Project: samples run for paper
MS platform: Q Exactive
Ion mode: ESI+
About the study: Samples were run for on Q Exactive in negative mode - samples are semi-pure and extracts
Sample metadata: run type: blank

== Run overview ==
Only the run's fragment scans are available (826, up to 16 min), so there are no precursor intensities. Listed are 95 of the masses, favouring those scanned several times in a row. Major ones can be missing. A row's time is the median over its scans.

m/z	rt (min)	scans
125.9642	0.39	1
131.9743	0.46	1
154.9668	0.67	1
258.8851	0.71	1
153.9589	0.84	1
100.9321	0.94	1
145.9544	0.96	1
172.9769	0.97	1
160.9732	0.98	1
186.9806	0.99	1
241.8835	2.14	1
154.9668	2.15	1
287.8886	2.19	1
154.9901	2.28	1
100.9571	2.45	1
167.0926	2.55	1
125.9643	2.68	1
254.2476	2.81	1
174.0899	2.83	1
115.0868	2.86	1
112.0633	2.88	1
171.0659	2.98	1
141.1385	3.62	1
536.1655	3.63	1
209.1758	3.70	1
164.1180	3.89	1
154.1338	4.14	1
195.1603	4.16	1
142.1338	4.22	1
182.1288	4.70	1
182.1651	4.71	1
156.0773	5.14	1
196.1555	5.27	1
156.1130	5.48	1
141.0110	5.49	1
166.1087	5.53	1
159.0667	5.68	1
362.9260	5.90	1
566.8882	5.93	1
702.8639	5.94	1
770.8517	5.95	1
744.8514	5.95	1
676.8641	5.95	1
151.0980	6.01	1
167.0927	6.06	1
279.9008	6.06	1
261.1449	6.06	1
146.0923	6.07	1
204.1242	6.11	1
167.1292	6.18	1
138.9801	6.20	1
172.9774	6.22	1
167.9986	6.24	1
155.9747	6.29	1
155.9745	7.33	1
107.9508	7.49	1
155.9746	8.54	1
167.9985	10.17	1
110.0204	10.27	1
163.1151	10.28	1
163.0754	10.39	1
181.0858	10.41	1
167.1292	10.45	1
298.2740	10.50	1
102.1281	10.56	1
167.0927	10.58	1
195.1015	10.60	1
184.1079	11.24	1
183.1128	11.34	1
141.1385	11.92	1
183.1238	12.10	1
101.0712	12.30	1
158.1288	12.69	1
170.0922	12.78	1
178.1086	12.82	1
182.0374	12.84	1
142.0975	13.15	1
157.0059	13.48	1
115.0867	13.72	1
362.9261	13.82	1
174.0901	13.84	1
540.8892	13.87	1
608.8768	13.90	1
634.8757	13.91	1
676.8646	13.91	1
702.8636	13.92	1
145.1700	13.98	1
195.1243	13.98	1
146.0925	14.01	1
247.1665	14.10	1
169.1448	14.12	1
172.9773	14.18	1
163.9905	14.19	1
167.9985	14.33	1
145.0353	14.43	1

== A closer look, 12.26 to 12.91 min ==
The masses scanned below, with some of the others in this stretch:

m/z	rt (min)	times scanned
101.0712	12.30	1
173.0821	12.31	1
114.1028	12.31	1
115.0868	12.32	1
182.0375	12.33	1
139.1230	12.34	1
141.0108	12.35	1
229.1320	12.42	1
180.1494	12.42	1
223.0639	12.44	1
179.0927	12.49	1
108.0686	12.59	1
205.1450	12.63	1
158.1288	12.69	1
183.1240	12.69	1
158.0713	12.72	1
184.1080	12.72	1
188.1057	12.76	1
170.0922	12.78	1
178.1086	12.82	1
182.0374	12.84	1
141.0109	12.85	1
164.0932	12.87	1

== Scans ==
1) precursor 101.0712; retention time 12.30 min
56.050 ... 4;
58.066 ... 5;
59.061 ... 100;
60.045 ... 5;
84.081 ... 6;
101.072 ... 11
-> Likely formula C4H8N2O ([M+H]+, ion C4H9N2O+).
Annotated peaks:
  56.050 = C3H6N+ loss of CH3NO
  58.066 = C3H8N+ loss of HNCO
  59.061 = C2H7N2+ loss of C2H2O
  60.045 = C2H6NO+ loss of C2H3N
  101.072 = precursor

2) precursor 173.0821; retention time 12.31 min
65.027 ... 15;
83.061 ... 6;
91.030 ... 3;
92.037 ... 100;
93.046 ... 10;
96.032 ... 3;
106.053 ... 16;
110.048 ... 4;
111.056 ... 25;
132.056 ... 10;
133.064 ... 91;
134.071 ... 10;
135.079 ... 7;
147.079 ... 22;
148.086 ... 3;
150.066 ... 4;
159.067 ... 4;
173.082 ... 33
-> Formula candidates: C9H9N4+ 0.54. The first would be C9H8N4 as [M+H]+. Assuming C9H9N4+: peaks explained: 134.071 C7H8N3+, 132.056 C7H6N3+, 93.046 C5H5N2+.

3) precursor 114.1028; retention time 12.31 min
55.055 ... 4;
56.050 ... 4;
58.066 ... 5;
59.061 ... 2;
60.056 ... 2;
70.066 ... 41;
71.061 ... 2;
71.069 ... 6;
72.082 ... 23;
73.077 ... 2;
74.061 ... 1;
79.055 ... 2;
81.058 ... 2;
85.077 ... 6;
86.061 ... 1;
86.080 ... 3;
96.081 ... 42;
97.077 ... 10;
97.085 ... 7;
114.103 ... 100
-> Ion formula C5H12N3+; adduct and structure open.
Annotated peaks:
  55.055 = C4H7+ loss of CH5N3
  56.050 = C3H6N+ loss of C2H6N2
  58.066 = C3H8N+ loss of C2H4N2
  59.061 = C2H7N2+ loss of C3H5N
  70.066 = C4H8N+ loss of CH4N2
  71.061 = C3H7N2+ loss of C2H5N
  72.082 = C4H10N+ loss of CH2N2
  85.077 = C4H9N2+ loss of CH3N
  97.077 = C5H9N2+ loss of NH3
  114.103 = precursor

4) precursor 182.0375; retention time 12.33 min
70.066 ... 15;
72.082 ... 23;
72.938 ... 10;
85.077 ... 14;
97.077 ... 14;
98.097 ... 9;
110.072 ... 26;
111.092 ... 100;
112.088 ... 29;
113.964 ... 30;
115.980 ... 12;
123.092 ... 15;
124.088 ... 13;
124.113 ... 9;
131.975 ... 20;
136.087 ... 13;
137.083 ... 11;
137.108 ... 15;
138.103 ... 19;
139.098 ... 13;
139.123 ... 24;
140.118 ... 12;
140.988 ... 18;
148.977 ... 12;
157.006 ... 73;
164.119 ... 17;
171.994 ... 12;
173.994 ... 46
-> Low-mass fragments fit 70.066 C4H8N+.

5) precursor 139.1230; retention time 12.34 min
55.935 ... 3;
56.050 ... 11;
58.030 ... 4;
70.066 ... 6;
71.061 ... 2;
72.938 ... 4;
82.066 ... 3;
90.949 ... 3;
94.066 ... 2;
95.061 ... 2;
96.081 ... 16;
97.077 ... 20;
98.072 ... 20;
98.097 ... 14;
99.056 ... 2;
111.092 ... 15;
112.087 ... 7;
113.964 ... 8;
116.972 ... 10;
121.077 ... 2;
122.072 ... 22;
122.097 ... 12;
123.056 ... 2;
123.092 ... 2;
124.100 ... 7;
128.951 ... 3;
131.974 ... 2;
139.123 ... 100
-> Best ion formula, uncertain: C8H15N2+. The call may need more than this one scan.
Annotated peaks:
  56.050 = C3H6N+ loss of C5H9N
  70.066 = C4H8N+ loss of C4H7N
  71.061 = C3H7N2+ loss of C5H8
  82.066 = C5H8N+ loss of C3H7N
  94.066 = C6H8N+ loss of C2H7N
  95.061 = C5H7N2+ loss of C3H8
  96.081 = C6H10N+ loss of C2H5N
  97.077 = C5H9N2+ loss of C3H6
  98.097 = C6H12N+ loss of C2H3N
  111.092 = C6H11N2+ loss of C2H4
  122.097 = C8H12N+ loss of NH3
  123.092 = C7H11N2+ loss of CH4
  139.123 = precursor

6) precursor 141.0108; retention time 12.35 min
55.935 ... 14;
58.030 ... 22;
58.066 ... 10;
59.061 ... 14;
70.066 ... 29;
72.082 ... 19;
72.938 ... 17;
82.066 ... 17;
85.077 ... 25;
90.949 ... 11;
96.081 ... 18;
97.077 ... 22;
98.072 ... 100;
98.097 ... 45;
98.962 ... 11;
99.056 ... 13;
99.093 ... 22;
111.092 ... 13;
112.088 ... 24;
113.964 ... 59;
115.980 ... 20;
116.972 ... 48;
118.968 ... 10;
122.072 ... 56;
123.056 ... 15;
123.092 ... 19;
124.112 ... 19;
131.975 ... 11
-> Unknown.

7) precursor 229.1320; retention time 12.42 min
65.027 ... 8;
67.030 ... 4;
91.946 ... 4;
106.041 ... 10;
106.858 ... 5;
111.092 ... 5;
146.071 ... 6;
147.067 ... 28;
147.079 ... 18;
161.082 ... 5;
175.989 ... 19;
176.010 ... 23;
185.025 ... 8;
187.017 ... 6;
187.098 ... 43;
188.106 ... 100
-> Formula candidates: C14H17N2O+ 0.32.

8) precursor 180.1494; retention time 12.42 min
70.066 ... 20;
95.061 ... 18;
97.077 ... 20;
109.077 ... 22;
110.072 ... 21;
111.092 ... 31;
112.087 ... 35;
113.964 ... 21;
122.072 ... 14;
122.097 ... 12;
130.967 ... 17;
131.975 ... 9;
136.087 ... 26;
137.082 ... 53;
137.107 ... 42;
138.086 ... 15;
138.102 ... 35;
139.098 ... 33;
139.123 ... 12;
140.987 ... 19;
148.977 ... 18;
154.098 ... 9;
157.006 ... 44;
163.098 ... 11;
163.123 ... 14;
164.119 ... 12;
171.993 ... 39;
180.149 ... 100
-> Best ion formula, uncertain: C10H18N3+.
Annotated peaks:
  70.066 = C4H8N+
  95.061 = C5H7N2+ loss of C5H11N
  97.077 = C5H9N2+ loss of C5H9N
  109.077 = C6H9N2+ loss of C4H9N
  110.072 = C5H8N3+ loss of C5H10
  111.092 = C6H11N2+ loss of C4H7N
  112.087 = C5H10N3+ loss of C5H8
  122.072 = C6H8N3+ loss of C4H10
  122.097 = C8H12N+ loss of C2H6N2
  136.087 = C7H10N3+ loss of C3H8
  137.107 = C8H13N2+ loss of C2H5N
  138.102 = C7H12N3+ loss of C3H6
  139.123 = C8H15N2+ loss of C2H3N
  163.123 = C10H15N2+ loss of NH3
  164.119 = C9H14N3+ loss of CH4
  180.149 = precursor

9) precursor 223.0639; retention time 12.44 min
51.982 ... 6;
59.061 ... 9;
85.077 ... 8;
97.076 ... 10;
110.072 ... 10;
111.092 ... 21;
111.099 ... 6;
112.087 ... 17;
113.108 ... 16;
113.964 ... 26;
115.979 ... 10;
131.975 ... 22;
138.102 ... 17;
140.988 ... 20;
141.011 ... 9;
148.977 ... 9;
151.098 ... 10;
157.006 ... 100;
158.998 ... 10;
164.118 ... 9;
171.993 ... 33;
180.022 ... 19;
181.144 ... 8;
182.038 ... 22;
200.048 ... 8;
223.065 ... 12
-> Likely iron adduct ion: FeC8H18NONa+.

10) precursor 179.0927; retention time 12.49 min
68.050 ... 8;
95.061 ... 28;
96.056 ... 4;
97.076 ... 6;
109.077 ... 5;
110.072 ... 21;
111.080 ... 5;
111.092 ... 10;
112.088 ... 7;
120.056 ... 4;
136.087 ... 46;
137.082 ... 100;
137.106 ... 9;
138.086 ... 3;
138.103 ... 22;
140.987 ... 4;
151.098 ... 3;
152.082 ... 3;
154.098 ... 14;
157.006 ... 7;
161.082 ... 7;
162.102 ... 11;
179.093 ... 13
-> Likely formula C8H10N4O ([M+H]+, ion C8H11N4O+).
Annotated peaks:
  68.050 = C4H6N+
  95.061 = C5H7N2+ loss of C3H4N2O
  97.076 = C5H9N2+ loss of C3H2N2O
  109.077 = C6H9N2+ loss of C2H2N2O
  110.072 = C5H8N3+ loss of C3H3NO
  111.092 = C6H11N2+ loss of C2N2O
  112.088 = C5H10N3+ loss of C3HNO
  120.056 = C6H6N3+ loss of C2H5NO
  136.087 = C7H10N3+ loss of HNCO
  137.082 = C6H9N4+ loss of C2H2O
  161.082 = C8H9N4+ loss of H2O
  179.093 = precursor

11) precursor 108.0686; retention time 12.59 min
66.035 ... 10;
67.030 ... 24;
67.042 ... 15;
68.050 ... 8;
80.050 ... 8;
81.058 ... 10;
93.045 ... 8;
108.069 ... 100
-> Losses from the precursor: HCN to 81.058. Low-mass fragments fit 68.050 C4H6N+, 67.030 C3H3N2+, 66.035 C4H4N+.

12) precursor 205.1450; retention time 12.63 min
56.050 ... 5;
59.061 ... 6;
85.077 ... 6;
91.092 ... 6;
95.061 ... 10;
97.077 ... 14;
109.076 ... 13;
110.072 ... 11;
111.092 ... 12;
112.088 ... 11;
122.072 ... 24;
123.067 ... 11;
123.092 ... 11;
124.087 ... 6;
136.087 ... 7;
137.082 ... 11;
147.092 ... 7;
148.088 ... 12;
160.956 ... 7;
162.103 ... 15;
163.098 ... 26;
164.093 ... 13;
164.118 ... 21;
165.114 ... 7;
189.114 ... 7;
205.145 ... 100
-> Best ion formula, uncertain: C11H17N4+.
Annotated peaks:
  56.050 = C3H6N+
  59.061 = C2H7N2+
  85.077 = C4H9N2+
  95.061 = C5H7N2+
  97.077 = C5H9N2+
  109.076 = C6H9N2+ loss of C5H8N2
  110.072 = C5H8N3+ loss of C6H9N
  111.092 = C6H11N2+ loss of C5H6N2
  112.088 = C5H10N3+ loss of C6H7N
  122.072 = C6H8N3+ loss of C5H9N
  123.067 = C5H7N4+ loss of C6H10
  123.092 = C7H11N2+ loss of C4H6N2
  124.087 = C6H10N3+ loss of C5H7N
  136.087 = C7H10N3+ loss of C4H7N
  137.082 = C6H9N4+ loss of C5H8
  147.092 = C9H11N2+ loss of C2H6N2
  148.088 = C8H10N3+ loss of C3H7N
  162.103 = C9H12N3+ loss of C2H5N
  163.098 = C8H11N4+ loss of C3H6
  164.118 = C9H14N3+ loss of C2H3N
  165.114 = C8H13N4+ loss of C3H4
  189.114 = C10H13N4+ loss of CH4
  205.145 = precursor

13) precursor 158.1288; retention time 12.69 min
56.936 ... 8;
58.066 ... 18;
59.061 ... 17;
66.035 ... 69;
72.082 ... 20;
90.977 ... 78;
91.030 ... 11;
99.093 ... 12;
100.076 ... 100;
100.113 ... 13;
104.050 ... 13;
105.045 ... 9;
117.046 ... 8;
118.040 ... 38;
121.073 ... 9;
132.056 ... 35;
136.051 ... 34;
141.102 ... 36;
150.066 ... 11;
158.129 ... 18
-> Likely formula C7H15N3O ([M+H]+, ion C7H16N3O+).
Annotated peaks:
  58.066 = C3H8N+
  59.061 = C2H7N2+ loss of C5H9NO
  66.035 = C4H4N+
  72.082 = C4H10N+ loss of C3H6N2O
  99.093 = C5H11N2+ loss of C2H5NO
  100.076 = C5H10NO+ loss of C2H6N2
  100.113 = C6H14N+ loss of CH2N2O
  141.102 = C7H13N2O+ loss of NH3
  158.129 = precursor

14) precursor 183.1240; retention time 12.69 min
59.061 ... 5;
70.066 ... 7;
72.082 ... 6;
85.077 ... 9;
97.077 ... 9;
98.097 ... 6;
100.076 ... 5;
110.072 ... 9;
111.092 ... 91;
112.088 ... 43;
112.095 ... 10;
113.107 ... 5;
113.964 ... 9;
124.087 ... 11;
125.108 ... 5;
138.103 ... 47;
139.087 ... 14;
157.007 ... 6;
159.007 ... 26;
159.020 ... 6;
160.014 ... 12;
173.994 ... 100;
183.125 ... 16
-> Ion formula C8H15N4O+; adduct and structure open.
Annotated peaks:
  59.061 = C2H7N2+
  70.066 = C4H8N+
  72.082 = C4H10N+
  85.077 = C4H9N2+ loss of C4H6N2O
  97.077 = C5H9N2+ loss of C3H6N2O
  98.097 = C6H12N+ loss of C2H3N3O
  100.076 = C5H10NO+ loss of C3H5N3
  110.072 = C5H8N3+ loss of C3H7NO
  111.092 = C6H11N2+ loss of C2H4N2O
  112.088 = C5H10N3+ loss of C3H5NO
  113.107 = C6H13N2+ loss of C2H2N2O
  124.087 = C6H10N3+ loss of C2H5NO
  125.108 = C7H13N2+ loss of CH2N2O
  138.103 = C7H12N3+ loss of CH3NO
  139.087 = C7H11N2O+ loss of CH4N2
  183.125 = precursor

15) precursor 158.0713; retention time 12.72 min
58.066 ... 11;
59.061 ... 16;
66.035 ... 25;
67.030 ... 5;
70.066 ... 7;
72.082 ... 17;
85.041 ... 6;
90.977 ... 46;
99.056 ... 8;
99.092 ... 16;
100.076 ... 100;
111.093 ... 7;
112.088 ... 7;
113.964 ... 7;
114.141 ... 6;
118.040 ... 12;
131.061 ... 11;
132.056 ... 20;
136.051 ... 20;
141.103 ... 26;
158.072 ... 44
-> Losses from the precursor: HCN to 131.061. Low-mass fragments fit 99.056 C4H7N2O+, 85.041 C3H5N2O+, 67.030 C3H3N2+, 66.035 C4H4N+.

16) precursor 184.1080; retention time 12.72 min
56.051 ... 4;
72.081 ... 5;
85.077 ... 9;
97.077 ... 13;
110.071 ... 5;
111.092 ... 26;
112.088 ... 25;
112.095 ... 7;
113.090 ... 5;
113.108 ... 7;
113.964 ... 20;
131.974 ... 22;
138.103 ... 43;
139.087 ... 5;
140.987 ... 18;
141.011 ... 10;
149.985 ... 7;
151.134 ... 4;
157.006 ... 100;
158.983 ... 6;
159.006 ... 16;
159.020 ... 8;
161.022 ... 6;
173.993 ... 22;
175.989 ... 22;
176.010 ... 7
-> Losses from the precursor: CH2O2 to 138.103. Low-mass fragments fit 113.108 C6H13N2+, 85.077 C4H9N2+, 72.081 C4H10N+.

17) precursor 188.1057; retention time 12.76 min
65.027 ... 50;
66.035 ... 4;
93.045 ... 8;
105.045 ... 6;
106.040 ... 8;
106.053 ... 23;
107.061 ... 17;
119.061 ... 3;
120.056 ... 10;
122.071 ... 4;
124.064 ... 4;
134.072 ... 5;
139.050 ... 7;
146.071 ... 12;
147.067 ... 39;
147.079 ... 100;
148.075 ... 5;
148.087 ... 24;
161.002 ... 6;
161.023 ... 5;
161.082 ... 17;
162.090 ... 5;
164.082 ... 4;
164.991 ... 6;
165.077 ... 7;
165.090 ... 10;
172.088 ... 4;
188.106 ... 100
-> Best ion formula, uncertain: C7H14N3O3+. This ion alone may not settle the call.

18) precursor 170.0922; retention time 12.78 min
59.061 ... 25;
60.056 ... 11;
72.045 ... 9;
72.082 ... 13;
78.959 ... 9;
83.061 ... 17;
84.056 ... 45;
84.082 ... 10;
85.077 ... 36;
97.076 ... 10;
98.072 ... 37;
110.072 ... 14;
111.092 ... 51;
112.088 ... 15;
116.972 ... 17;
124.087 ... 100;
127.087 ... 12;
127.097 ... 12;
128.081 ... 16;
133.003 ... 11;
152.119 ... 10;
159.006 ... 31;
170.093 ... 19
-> Tentatively 1-Methyl-L-histidine, Cn1cnc(CC(N)C(=O)O)c1 (C7H11N3O2, [M+H]+). Class: Carboxylic acids and derivatives.
Candidates for C7H11N3O2 [M+H]+, with the chance of each:
  1-Methyl-L-histidine, Cn1cnc(CC(N)C(=O)O)c1 (0.50)
  other (0.50)
Annotated peaks:
  59.061 = C2H7N2+
  72.045 = C3H6NO+ loss of C4H6N2O
  72.082 = C4H10N+ loss of C3H2N2O2
  83.061 = C4H7N2+ loss of C3H5NO2
  84.056 = C3H6N3+ loss of C4H6O2
  84.082 = C5H10N+ loss of C2H2N2O2
  85.077 = C4H9N2+ loss of C3H3NO2
  97.076 = C5H9N2+ loss of C2H3NO2
  98.072 = C4H8N3+ loss of C3H4O2
  110.072 = C5H8N3+ loss of C2H4O2
  111.092 = C6H11N2+ loss of CHNO2
  112.088 = C5H10N3+ loss of C2H2O2
  124.087 = C6H10N3+ loss of CH2O2
  127.087 = C6H11N2O+ loss of HNCO
  128.081 = C5H10N3O+ loss of C2H2O
  170.093 = precursor

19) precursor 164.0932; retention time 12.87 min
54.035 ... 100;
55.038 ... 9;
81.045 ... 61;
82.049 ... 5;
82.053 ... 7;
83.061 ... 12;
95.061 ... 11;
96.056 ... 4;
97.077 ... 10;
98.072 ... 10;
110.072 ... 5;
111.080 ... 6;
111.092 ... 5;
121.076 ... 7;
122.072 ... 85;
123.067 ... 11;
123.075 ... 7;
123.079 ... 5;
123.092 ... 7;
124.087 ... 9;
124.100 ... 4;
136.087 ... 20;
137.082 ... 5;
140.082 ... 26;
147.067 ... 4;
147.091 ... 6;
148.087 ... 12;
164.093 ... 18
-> Ion formula C7H10N5+; adduct and structure open.
Annotated peaks:
  54.035 = C3H4N+
  81.045 = C4H5N2+ loss of C3H5N3
  83.061 = C4H7N2+ loss of C3H3N3
  95.061 = C5H7N2+ loss of C2H3N3
  96.056 = C4H6N3+ loss of C3H4N2
  97.077 = C5H9N2+ loss of C2HN3
  98.072 = C4H8N3+ loss of C3H2N2
  110.072 = C5H8N3+ loss of C2H2N2
  122.072 = C6H8N3+ loss of CH2N2
  123.067 = C5H7N4+ loss of C2H3N
  124.087 = C6H10N3+ loss of CN2
  137.082 = C6H9N4+ loss of HCN
  147.067 = C7H7N4+ loss of NH3
  164.093 = precursor

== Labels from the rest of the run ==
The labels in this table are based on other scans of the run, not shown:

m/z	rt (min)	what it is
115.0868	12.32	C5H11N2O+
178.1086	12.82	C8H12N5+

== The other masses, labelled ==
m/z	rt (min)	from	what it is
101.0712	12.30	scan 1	probably C4H8N2O [M+H]+
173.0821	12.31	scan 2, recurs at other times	unknown (perhaps background, or a peak's tail)
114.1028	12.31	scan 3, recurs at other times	C5H12N3+ (perhaps background, or a peak's tail)
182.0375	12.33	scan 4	unknown
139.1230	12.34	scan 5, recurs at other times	tentatively C8H15N2+ (perhaps background, or a peak's tail)
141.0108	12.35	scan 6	unknown
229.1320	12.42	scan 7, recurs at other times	unknown (perhaps background, or a peak's tail)
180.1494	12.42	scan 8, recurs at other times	tentatively C10H18N3+ (perhaps background, or a peak's tail)
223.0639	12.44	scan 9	probably an iron adduct ion
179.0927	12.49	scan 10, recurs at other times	probably C8H10N4O [M+H]+ (perhaps background, or a peak's tail)
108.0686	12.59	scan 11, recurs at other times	unknown (perhaps background, or a peak's tail)
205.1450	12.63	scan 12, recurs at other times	tentatively C11H17N4+ (perhaps background, or a peak's tail)
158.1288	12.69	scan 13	probably C7H15N3O [M+H]+
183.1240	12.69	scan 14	C8H15N4O+
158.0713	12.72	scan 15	unknown
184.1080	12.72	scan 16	unknown
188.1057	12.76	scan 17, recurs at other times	tentatively C7H14N3O3+ (perhaps background, or a peak's tail)
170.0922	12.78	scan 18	tentatively 1-Methyl-L-histidine, C7H11N3O2 [M+H]+
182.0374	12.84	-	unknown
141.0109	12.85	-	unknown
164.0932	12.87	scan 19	C7H10N5+